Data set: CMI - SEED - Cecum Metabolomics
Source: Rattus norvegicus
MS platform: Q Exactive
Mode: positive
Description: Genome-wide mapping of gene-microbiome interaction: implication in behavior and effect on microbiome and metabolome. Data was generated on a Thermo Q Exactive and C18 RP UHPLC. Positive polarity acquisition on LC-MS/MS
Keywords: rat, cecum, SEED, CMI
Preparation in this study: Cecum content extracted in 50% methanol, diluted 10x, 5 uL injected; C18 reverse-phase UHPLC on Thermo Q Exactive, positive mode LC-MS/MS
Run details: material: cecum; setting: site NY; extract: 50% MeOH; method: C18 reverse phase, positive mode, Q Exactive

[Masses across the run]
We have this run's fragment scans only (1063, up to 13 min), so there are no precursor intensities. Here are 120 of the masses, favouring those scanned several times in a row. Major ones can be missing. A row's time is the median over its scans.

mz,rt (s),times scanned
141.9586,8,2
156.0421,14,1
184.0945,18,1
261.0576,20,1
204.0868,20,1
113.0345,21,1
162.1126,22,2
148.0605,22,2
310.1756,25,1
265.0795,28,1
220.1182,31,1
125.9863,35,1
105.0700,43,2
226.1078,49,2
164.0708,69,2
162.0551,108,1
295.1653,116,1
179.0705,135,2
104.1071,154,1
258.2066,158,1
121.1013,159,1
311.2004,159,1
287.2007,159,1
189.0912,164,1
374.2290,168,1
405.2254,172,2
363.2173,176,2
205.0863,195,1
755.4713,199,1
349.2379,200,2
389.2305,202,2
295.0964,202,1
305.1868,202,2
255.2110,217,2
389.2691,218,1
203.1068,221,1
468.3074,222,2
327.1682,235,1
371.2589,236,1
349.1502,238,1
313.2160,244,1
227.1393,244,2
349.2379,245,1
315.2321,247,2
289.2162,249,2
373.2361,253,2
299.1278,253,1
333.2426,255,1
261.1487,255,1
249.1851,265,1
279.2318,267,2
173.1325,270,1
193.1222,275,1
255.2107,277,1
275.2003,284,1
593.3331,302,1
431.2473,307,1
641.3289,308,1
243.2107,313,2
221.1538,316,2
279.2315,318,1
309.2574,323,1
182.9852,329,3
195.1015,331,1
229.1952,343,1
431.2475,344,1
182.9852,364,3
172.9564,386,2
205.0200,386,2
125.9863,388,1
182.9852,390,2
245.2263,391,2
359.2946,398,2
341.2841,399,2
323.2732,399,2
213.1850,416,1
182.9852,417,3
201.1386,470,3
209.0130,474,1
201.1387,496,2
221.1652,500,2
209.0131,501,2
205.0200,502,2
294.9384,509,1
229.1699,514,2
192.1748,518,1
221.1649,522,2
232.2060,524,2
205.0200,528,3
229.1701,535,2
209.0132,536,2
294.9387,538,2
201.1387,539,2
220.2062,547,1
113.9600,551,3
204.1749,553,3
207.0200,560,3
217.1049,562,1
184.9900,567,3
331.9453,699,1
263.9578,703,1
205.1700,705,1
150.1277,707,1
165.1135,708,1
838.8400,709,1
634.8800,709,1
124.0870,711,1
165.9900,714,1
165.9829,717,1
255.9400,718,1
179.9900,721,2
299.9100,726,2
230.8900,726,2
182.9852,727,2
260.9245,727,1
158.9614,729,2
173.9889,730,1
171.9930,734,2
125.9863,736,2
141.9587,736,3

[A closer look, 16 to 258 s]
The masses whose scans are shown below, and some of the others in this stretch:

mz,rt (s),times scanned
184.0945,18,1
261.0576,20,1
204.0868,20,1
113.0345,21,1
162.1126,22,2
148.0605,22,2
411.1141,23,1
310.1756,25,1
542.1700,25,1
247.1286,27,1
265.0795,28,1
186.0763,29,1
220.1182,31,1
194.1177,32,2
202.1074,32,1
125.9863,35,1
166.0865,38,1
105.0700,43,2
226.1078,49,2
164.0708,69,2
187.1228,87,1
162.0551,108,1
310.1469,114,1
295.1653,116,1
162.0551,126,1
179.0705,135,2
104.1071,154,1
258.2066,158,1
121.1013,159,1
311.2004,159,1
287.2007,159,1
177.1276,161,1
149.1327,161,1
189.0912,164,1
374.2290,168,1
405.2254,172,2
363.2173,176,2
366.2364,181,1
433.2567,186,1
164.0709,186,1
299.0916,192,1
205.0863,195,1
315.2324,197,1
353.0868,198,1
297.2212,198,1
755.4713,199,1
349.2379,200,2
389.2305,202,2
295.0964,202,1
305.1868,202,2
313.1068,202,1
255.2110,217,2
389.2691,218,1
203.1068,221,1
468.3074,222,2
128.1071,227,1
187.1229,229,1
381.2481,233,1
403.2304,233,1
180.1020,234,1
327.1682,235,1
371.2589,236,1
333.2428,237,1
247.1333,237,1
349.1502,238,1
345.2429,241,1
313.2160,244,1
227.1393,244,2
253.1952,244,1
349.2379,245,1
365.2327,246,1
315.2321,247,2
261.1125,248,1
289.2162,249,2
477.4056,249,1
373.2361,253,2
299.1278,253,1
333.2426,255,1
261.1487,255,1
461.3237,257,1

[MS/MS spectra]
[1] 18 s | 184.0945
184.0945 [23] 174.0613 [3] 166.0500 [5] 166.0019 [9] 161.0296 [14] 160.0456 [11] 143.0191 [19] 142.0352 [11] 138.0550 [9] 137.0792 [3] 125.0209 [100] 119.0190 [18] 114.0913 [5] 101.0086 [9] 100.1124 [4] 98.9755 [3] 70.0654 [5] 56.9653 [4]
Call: Tentatively Carnitine, C[N+](C)(C)CC(O)CC(=O)O (C7H15NO3, [M+Na]+).
Peak formulas, by exact mass:
- 70.0654: C4H8N+
- 114.0913: C6H12NO+ (CH3NaO2 lost)
- 125.0209: C4H6NaO3+ (C3H9N lost)
- 184.0945: precursor
Ranked candidates for C7H16NO3 [M+Na]+:
- Carnitine, C[N+](C)(C)CC(O)CC(=O)O, p=0.67
- something else, p=0.33

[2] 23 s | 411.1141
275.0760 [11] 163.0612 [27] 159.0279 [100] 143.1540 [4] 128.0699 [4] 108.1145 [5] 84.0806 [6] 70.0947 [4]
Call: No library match. Ranked ion formulas (unconfirmed): C16H19N4O9+, score 0.13. Small ions: 84.0806 C5H10N+.

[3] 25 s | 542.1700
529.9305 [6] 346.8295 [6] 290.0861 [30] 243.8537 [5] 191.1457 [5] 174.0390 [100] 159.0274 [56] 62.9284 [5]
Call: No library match. No confident formula.

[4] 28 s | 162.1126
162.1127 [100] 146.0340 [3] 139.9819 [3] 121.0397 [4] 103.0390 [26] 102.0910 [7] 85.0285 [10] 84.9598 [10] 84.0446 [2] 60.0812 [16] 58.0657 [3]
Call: Elutes with scan 1, and together they fit one molecule, C7H15NO3, as [M+Na]+ there and [M+H]+ here. The ion is then C7H16NO3+.
Peak formulas, by exact mass:
- 58.0657: C3H8N+
- 60.0812: C3H10N+
- 84.0446: C4H6NO+
- 85.0285: C4H5O2+
- 102.0910: C5H12NO+ (C2H4O2 lost)
- 103.0390: C4H7O3+ (C3H9N lost)
- 162.1127: precursor

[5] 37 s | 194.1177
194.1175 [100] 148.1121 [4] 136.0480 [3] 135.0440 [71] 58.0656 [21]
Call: Likely formula C11H15NO2 ([M+H]+, ion C11H16NO2+).
Peak formulas, by exact mass:
- 58.0656: C3H8N+
- 135.0440: C8H7O2+ (C3H9N lost)
- 148.1121: C10H14N+ (CH2O2 lost)
- 194.1175: precursor
Ranked candidates for C11H15NO2 [M+H]+:
- 1,3-Benzodioxolylbutanamine, CCC(N)Cc1ccc2c(c1)OCO2, p=0.07
- 3-[[ethyl(methyl)amino]methyl]benzoic acid, CCN(C)Cc1cccc(C(=O)O)c1, p=0.04
- CNC(C)Cc1cccc(C(=O)O)c1 (in silico), p=0.03
- something else, p=0.86

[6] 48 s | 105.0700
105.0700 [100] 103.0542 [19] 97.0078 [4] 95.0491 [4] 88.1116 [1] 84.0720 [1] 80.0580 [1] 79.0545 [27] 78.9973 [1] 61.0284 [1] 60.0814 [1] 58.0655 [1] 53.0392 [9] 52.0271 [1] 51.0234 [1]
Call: The ion is C8H9+.
Peak formulas, by exact mass:
- 53.0392: C4H5+ (C4H4 lost)
- 79.0545: C6H7+ (C2H2 lost)
- 105.0700: precursor

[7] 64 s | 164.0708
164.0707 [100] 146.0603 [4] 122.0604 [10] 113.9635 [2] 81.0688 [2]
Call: Likely formula C9H9NO2 ([M+H]+, ion C9H10NO2+).
Peak formulas, by exact mass:
- 122.0604: C7H8NO+ (C2H2O lost)
- 146.0603: C9H8NO+ (H2O lost)
- 164.0707: precursor
Ranked candidates for C9H9NO2 [M+H]+:
- O=C1CCc2cccc(O)c2N1, p=0.23
- O=C1CCc2cc(O)ccc2N1, p=0.09
- 7-Hydroxy-3,4-dihydrocarbostyril, O=C1CCc2ccc(O)cc2N1, p=0.07
- something else, p=0.61

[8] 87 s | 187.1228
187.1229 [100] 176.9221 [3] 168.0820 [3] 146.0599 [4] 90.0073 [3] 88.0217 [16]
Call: Best ion formula, uncertain: C12H15N2+.

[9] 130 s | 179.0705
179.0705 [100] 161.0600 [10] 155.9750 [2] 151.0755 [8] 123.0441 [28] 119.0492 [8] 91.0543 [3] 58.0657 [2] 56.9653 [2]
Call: The ion is C10H11O3+.
Peak formulas, by exact mass:
- 91.0543: C7H7+ (C3H4O3 lost)
- 119.0492: C8H7O+ (C2H4O2 lost)
- 123.0441: C7H7O2+ (C3H4O lost)
- 151.0755: C9H11O2+ (CO lost)
- 161.0600: C10H9O2+ (H2O lost)
- 179.0705: precursor

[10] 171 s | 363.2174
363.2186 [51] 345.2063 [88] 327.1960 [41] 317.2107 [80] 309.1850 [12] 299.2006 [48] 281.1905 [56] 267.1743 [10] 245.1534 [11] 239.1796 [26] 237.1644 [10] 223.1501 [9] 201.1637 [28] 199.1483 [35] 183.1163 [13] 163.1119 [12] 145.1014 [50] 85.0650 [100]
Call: Likely formula C21H30O5 ([M+H]+, ion C21H31O5+).
Peak formulas, by exact mass:
- 85.0650: C5H9O+
- 145.1014: C11H13+
- 163.1119: C11H15O+
- 183.1163: C14H15+
- 199.1483: C15H19+
- 201.1637: C15H21+
- 237.1644: C18H21+
- 239.1796: C18H23+
- 245.1534: C16H21O2+
- 267.1743: C19H23O+
- 281.1905: C20H25O+
- 299.2006: C20H27O2+ (CH2O2 + H2O lost)
- 309.1850: C21H25O2+ (3 H2O lost)
- 317.2107: C20H29O3+ (CH2O2 lost)
- 327.1960: C21H27O3+ (2 H2O lost)
- 345.2063: C21H29O4+ (H2O lost)
- 363.2186: precursor
Ranked candidates for C21H30O5 [M+H]+:
- 5beta-Dihydroaldosterone, CC12CCC(=O)CC1CCC1C2C(O)CC2(C=O)C(C(=O)CO)CCC12, p=0.10
- CC(=O)C1CCC2C3CCC4CC(=O)CCC4(C)C3C(O)CC12C(=O)O, p=0.05
- something else, p=0.85

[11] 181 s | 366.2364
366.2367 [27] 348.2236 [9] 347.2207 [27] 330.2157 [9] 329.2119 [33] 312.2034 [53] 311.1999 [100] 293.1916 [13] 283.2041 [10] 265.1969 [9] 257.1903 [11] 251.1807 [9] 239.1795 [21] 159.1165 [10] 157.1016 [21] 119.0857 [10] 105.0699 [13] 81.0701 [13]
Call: The ion is C17H33N3NaO4+. A better scan would help confirm this.

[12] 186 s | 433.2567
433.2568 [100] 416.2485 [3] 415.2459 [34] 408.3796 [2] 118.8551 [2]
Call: Best ion formula, uncertain: C23H38NaO6+.
Peak formulas, by exact mass:
- 415.2459: C23H36NaO5+ (H2O lost)
- 433.2568: precursor

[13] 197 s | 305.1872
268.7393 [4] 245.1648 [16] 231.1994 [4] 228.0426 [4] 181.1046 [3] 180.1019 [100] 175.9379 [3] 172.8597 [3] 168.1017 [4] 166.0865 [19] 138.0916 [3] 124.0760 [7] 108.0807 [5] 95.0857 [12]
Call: The ion is C17H25N2O3+.
Peak formulas, by exact mass:
- 95.0857: C7H11+
- 108.0807: C7H10N+
- 124.0760: C7H10NO+
- 166.0865: C9H12NO2+
- 180.1019: C10H14NO2+
- 245.1648: C15H21N2O+ (C2H4O2 lost)

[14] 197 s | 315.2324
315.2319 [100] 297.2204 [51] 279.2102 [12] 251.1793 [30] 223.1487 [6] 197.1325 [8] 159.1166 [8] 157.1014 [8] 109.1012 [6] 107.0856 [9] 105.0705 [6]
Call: The ion is C21H31O2+.
Peak formulas, by exact mass:
- 105.0705: C8H9+
- 107.0856: C8H11+
- 109.1012: C8H13+
- 157.1014: C12H13+
- 159.1166: C12H15+
- 197.1325: C15H17+
- 251.1793: C19H23+
- 279.2102: C21H27+ (2 H2O lost)
- 315.2319: precursor
Ranked candidates:
- 7-Dehydropregnenolone, CC(=O)C1CCC2C3=CC=C4CC(O)CCC4(C)C3CCC12C as [M+H]+, p=0.11
- Alfaxalone, CC(=O)C1CCC2C3CCC4CC(O)CCC4(C)C3C(=O)CC12C as [M+H-H2O]+, p=0.10
- something else, p=0.79

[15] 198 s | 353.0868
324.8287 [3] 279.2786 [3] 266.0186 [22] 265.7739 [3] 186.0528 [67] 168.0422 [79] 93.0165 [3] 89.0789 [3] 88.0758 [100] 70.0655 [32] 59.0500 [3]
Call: Reads as metal adduct ion.

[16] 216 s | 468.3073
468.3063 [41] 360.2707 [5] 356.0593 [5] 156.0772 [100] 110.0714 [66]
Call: The ion is C24H42N3O6+. Class: Carboxylic acids and derivatives.
Peak formulas, by exact mass:
- 110.0714: C5H8N3+
- 156.0772: C6H10N3O2+
- 468.3063: precursor
Ranked candidates for C24H41N3O6 [M+H]+:
- CCCCCCCCC1OOC(CCCCCCCC(=O)NC(Cc2cnc[nH]2)C(=O)O)O1 (in silico), p=0.10
- something else, p=0.90

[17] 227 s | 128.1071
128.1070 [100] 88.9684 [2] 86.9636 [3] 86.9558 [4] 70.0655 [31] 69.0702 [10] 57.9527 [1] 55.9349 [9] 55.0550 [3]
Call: The ion is C7H14NO+.
Peak formulas, by exact mass:
- 55.0550: C4H7+ (C3H7NO lost)
- 69.0702: C5H9+ (C2H5NO lost)
- 70.0655: C4H8N+ (C3H6O lost)
- 128.1070: precursor

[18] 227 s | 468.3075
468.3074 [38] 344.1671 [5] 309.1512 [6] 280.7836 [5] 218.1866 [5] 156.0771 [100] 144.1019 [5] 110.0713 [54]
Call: Best ion formula, uncertain: C24H42N3O6+.
Peak formulas, by exact mass:
- 110.0713: C5H8N3+
- 144.1019: C7H14NO2+
- 156.0771: C6H10N3O2+
- 218.1866: C10H24N3O2+
- 468.3074: precursor

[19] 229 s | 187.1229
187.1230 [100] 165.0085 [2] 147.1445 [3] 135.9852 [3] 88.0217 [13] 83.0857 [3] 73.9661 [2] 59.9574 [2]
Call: Best ion formula, uncertain: C12H15N2+.

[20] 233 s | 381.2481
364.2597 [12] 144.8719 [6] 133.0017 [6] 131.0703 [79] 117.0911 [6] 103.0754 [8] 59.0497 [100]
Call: Likely formula C18H36O8 ([M+H]+, ion C18H37O8+).
Peak formulas, by exact mass:
- 59.0497: C3H7O+
- 103.0754: C5H11O2+
- 117.0911: C6H13O2+
- 131.0703: C6H11O3+
Ranked candidates for C18H36O8 [M+H]+:
- CC(O)COC(C)COC(C)COC(C)COC(C)COC(C)C(=O)O (in silico), p=0.18
- CC(O)COC(C)COC(C)COC(C)C(=O)OC(C)COC(C)CO, p=0.05
- CC(O)COC(C)COC(C)COC(C)COC(C)COCCC(=O)O, p=0.03
- something else, p=0.74

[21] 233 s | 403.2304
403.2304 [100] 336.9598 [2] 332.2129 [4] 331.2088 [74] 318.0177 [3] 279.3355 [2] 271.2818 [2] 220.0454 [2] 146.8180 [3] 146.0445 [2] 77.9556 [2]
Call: Comes out with scan 20, and the two masses fit one molecule, C18H36O8, as [M+H]+ there and [M+Na]+ here. That would make the ion C18H36NaO8+.
Peak formulas, by exact mass:
- 331.2088: C15H32NaO6+ (C3H4O2 lost)
- 403.2304: precursor

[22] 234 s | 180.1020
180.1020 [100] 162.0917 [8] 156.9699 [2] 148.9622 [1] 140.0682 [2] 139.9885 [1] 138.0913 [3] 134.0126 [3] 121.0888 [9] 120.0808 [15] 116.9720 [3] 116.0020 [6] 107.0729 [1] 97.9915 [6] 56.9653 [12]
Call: The ion is C10H14NO2+.
Peak formulas, by exact mass:
- 120.0808: C8H10N+ (C2H4O2 lost)
- 121.0888: C8H11N+•
- 138.0913: C8H12NO+ (C2H2O lost)
- 162.0917: C10H12NO+ (H2O lost)
- 180.1020: precursor

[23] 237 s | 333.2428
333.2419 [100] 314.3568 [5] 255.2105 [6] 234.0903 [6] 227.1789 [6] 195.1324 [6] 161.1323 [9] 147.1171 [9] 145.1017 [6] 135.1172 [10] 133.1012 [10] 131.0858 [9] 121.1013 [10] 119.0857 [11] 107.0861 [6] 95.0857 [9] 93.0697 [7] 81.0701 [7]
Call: The ion is C21H33O3+.
Peak formulas, by exact mass:
- 81.0701: C6H9+
- 93.0697: C7H9+
- 95.0857: C7H11+
- 107.0861: C8H11+
- 119.0857: C9H11+
- 121.1013: C9H13+
- 131.0858: C10H11+
- 133.1012: C10H13+
- 135.1172: C10H15+
- 145.1017: C11H13+
- 147.1171: C11H15+
- 161.1323: C12H17+
- 227.1789: C17H23+
- 255.2105: C19H27+ (C2H6O3 lost)
- 333.2419: precursor
Ranked candidates for C21H32O3 [M+H]+:
- Alfaxalone, CC(=O)C1CCC2C3CCC4CC(O)CCC4(C)C3C(=O)CC12C, p=0.24
- Epiandrosterone acetate, CC(=O)OC1CCC2(C)C(CCC3C4CCC(=O)C4(C)CCC32)C1, p=0.06
- Dihydrotestosterone acetate, CC(=O)OC1CCC2C3CCC4CC(=O)CCC4(C)C3CCC12C, p=0.06
- COC(=O)C1CC23CCC4C(C)(C=O)CCCC4(C)C2CCC1C3, p=0.04
- something else, p=0.60

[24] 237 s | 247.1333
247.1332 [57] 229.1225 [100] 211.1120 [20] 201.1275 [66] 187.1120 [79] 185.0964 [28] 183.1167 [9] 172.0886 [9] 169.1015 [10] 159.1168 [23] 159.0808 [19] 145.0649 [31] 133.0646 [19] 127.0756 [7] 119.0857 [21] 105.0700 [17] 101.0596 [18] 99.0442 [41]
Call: The ion is C15H19O3+.
Peak formulas, by exact mass:
- 99.0442: C5H7O2+
- 101.0596: C5H9O2+
- 105.0700: C8H9+
- 119.0857: C9H11+
- 127.0756: C7H11O2+
- 133.0646: C9H9O+
- 145.0649: C10H9O+
- 159.0808: C11H11O+ (C4H8O2 lost)
- 159.1168: C12H15+ (C3H4O3 lost)
- 169.1015: C13H13+ (C2H6O3 lost)
- 183.1167: C14H15+ (CH2O2 + H2O lost)
- 185.0964: C13H13O+ (C2H6O2 lost)
- 187.1120: C13H15O+ (C2H4O2 lost)
- 201.1275: C14H17O+ (CH2O2 lost)
- 211.1120: C15H15O+ (2 H2O lost)
- 229.1225: C15H17O2+ (H2O lost)
- 247.1332: precursor

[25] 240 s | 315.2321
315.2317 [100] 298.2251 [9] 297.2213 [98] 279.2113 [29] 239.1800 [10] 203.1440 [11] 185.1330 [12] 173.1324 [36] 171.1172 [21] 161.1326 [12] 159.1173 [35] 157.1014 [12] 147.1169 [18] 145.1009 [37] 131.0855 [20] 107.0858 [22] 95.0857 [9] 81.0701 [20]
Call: The ion is C21H31O2+.
Peak formulas, by exact mass:
- 81.0701: C6H9+
- 95.0857: C7H11+
- 107.0858: C8H11+
- 131.0855: C10H11+
- 145.1009: C11H13+
- 147.1169: C11H15+
- 157.1014: C12H13+
- 159.1173: C12H15+
- 161.1326: C12H17+
- 171.1172: C13H15+
- 173.1324: C13H17+
- 185.1330: C14H17+
- 203.1440: C14H19O+
- 239.1800: C18H23+ (C3H8O2 lost)
- 279.2113: C21H27+ (2 H2O lost)
- 297.2213: C21H29O+ (H2O lost)
- 315.2317: precursor
Ranked candidates for C21H30O2 [M+H]+:
- CC(=O)C1CCC2=C3CC=C4CC(O)CCC4(C)C3CCC21C, p=0.24
- something else, p=0.76

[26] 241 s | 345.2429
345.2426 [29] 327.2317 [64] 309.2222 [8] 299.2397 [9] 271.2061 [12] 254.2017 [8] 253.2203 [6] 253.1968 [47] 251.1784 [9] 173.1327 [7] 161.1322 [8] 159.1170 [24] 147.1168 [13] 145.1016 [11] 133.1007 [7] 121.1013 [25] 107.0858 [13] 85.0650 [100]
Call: The ion is C22H33O3+.
Peak formulas, by exact mass:
- 85.0650: C5H9O+
- 107.0858: C8H11+
- 121.1013: C9H13+
- 133.1007: C10H13+
- 145.1016: C11H13+
- 147.1168: C11H15+
- 159.1170: C12H15+
- 161.1322: C12H17+
- 173.1327: C13H17+
- 271.2061: C19H27O+ (C3H6O2 lost)
- 309.2222: C22H29O+ (2 H2O lost)
- 327.2317: C22H31O2+ (H2O lost)
- 345.2426: precursor
Ranked candidates for C22H32O3 [M+H]+:
- CC1C(=O)OC2CC3C4CCC5CC(=O)CCC5(C)C4CCC3(C)C21, p=0.19
- CC1C(=O)OC2CC3C4CCC5CC6OC6CC5(C)C4CCC3(C)C21, p=0.09
- something else, p=0.72

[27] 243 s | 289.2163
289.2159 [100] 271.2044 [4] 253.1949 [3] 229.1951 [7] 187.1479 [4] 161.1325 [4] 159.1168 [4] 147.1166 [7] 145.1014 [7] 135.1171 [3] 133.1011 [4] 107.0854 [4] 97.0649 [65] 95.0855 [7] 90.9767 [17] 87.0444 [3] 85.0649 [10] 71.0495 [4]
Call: The ion is C19H29O2+.
Peak formulas, by exact mass:
- 71.0495: C4H7O+
- 85.0649: C5H9O+
- 87.0444: C4H7O2+
- 95.0855: C7H11+
- 97.0649: C6H9O+
- 107.0854: C8H11+
- 133.1011: C10H13+
- 135.1171: C10H15+
- 145.1014: C11H13+
- 147.1166: C11H15+
- 159.1168: C12H15+
- 161.1325: C12H17+
- 187.1479: C14H19+
- 229.1951: C17H25+ (C2H4O2 lost)
- 253.1949: C19H25+ (2 H2O lost)
- 289.2159: precursor

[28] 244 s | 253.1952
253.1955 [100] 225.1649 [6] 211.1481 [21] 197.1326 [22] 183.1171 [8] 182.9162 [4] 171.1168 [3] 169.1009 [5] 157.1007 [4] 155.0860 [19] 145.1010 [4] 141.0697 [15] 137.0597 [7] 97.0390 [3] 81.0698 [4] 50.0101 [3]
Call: The ion is C19H25+.
Peak formulas, by exact mass:
- 81.0698: C6H9+
- 141.0697: C11H9+
- 145.1010: C11H13+
- 155.0860: C12H11+ (C7H14 lost)
- 157.1007: C12H13+ (C7H12 lost)
- 169.1009: C13H13+ (C6H12 lost)
- 171.1168: C13H15+ (C6H10 lost)
- 183.1171: C14H15+ (C5H10 lost)
- 197.1326: C15H17+ (C4H8 lost)
- 211.1481: C16H19+ (C3H6 lost)
- 253.1955: precursor

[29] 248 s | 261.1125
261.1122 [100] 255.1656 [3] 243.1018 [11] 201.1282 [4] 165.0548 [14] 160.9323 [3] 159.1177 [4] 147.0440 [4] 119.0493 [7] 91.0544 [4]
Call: The ion is C15H17O4+.
Peak formulas, by exact mass:
- 91.0544: C7H7+
- 119.0493: C8H7O+
- 147.0440: C9H7O2+
- 159.1177: C12H15+
- 165.0548: C9H9O3+ (C6H8O lost)
- 243.1018: C15H15O3+ (H2O lost)
- 261.1122: precursor

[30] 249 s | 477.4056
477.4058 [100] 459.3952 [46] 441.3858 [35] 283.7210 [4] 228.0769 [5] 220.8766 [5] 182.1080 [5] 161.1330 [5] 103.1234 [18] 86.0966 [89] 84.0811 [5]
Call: Likely formula C29H52N2O3 ([M+H]+, ion C29H53N2O3+).
Peak formulas, by exact mass:
- 84.0811: C5H10N+
- 86.0966: C5H12N+
- 103.1234: C5H15N2+
- 161.1330: C12H17+
- 459.3952: C29H51N2O2+ (H2O lost)
- 477.4058: precursor
Ranked candidates for C29H52N2O3 [M+H]+:
- CC(CCC(=O)NCCCCCN)C1CCC2C3CC(O)C4CC(O)CCC4(C)C3CCC12C (in silico), p=0.10
- CC(CCC(=O)NCCCN(C)C)C1CCC2C3CCC4CC(O)CCC4(C)C3CC(O)C12C, p=0.05
- something else, p=0.85

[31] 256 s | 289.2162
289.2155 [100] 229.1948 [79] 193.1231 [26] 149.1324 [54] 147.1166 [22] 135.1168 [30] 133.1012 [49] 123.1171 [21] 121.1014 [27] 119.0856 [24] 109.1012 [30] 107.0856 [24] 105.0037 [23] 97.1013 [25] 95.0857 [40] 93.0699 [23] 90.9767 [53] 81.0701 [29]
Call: The ion is C19H29O2+.
Peak formulas, by exact mass:
- 81.0701: C6H9+
- 93.0699: C7H9+
- 95.0857: C7H11+
- 97.1013: C7H13+
- 107.0856: C8H11+
- 109.1012: C8H13+
- 119.0856: C9H11+
- 121.1014: C9H13+
- 123.1171: C9H15+
- 133.1012: C10H13+
- 135.1168: C10H15+
- 147.1166: C11H15+
- 149.1324: C11H17+
- 193.1231: C12H17O2+ (C7H12 lost)
- 229.1948: C17H25+ (C2H4O2 lost)
- 289.2155: precursor

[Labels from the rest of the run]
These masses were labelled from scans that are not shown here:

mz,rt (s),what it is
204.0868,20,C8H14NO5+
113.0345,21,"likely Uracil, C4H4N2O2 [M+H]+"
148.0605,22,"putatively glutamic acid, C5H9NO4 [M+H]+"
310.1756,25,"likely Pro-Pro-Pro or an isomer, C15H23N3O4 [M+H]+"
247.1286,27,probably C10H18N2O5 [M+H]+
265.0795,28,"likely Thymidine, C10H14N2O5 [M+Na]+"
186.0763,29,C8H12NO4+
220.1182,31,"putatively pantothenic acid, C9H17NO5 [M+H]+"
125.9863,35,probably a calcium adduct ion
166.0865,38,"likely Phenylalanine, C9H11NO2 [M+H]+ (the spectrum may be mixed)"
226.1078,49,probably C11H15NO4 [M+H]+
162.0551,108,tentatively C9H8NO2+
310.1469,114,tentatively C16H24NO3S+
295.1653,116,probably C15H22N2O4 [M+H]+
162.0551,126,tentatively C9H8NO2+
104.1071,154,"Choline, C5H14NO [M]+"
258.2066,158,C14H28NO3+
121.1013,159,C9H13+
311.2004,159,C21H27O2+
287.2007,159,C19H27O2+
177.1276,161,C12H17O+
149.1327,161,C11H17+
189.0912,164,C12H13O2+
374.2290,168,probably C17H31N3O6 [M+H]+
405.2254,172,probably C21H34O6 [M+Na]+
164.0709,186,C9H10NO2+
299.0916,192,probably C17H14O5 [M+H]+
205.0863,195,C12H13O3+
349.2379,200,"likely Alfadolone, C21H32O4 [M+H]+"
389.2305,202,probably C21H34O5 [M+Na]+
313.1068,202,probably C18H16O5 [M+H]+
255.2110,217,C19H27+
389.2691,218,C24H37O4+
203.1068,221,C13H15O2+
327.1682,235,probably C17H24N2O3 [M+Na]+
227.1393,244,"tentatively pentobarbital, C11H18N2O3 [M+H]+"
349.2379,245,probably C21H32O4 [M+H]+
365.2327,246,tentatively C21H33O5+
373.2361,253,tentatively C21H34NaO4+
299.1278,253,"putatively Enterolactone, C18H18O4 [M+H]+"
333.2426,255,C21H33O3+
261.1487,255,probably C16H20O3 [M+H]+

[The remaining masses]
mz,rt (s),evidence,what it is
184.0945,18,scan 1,"tentatively Carnitine, C7H15NO3 [M+Na]+"
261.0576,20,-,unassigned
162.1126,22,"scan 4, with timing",probably [M+H]+ of the molecule that gives 184.0945 (tentatively Carnitine)
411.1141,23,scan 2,unassigned
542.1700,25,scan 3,unassigned
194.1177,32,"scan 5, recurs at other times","probably C11H15NO2 [M+H]+ (perhaps background, or a peak's tail)"
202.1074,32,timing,probably [M+H-H2O]+ of the molecule that gives 220.1182 (putatively pantothenic acid)
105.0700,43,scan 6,C8H9+
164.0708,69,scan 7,probably C9H9NO2 [M+H]+
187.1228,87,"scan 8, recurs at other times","tentatively C12H15N2+ (perhaps background, or a peak's tail)"
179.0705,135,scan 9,C10H11O3+
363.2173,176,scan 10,probably C21H30O5 [M+H]+
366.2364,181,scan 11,probably C17H33N3NaO4+
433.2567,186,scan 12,tentatively C23H38NaO6+
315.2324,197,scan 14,C21H31O2+
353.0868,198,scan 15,probably a metal adduct ion
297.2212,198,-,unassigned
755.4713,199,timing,probably [2M+Na]+ of the molecule that gives 389.2305 (C21H34O5)
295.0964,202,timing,probably [M+H-H2O]+ of the molecule that gives 313.1068 (C18H16O5)
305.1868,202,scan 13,C17H25N2O3+
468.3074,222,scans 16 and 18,C24H42N3O6+
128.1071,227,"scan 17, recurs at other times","C7H14NO+ (perhaps background, or a peak's tail)"
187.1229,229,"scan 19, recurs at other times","tentatively C12H15N2+ (perhaps background, or a peak's tail)"
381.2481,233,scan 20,probably C18H36O8 [M+H]+
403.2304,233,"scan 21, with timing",probably [M+Na]+ of the molecule that gives 381.2481 (C18H36O8)
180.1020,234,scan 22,C10H14NO2+
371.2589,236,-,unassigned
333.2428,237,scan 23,C21H33O3+
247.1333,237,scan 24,C15H19O3+
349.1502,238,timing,probably [M+2Na-H]+ of the molecule that gives 327.1682 (C17H24N2O3)
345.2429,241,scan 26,C22H33O3+
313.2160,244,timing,probably [M+H-2H2O]+ of the molecule that gives 349.2379 (C21H32O4)
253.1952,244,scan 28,C19H25+
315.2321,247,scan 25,C21H31O2+
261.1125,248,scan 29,C15H17O4+
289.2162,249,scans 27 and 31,C19H29O2+
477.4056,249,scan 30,probably C29H52N2O3 [M+H]+
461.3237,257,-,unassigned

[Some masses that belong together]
- At 18 s, 2 masses probably come from one molecule, tentatively Carnitine (C7H15NO3): 184.0945 [M+Na]+ and 162.1126 [M+H]+.
- At 31 s, 2 masses probably come from one molecule, putatively pantothenic acid (C9H17NO5): 220.1182 [M+H]+ and 202.1074 [M+H-H2O]+.
- At 202 s, 2 masses probably come from one molecule, C21H34O5: 389.2305 [M+Na]+ and 755.4713 [2M+Na]+.
- At 202 s, 2 masses probably come from one molecule, C18H16O5: 313.1068 [M+H]+ and 295.0964 [M+H-H2O]+.
- At 233 s, 2 masses probably come from one molecule, C18H36O8: 381.2481 [M+H]+ and 403.2304 [M+Na]+.
- At 235 s, 2 masses probably come from one molecule, C17H24N2O3: 327.1682 [M+Na]+ and 349.1502 [M+2Na-H]+.
- At 245 s, 2 masses probably come from one molecule, C21H32O4: 349.2379 [M+H]+ and 313.2160 [M+H-2H2O]+.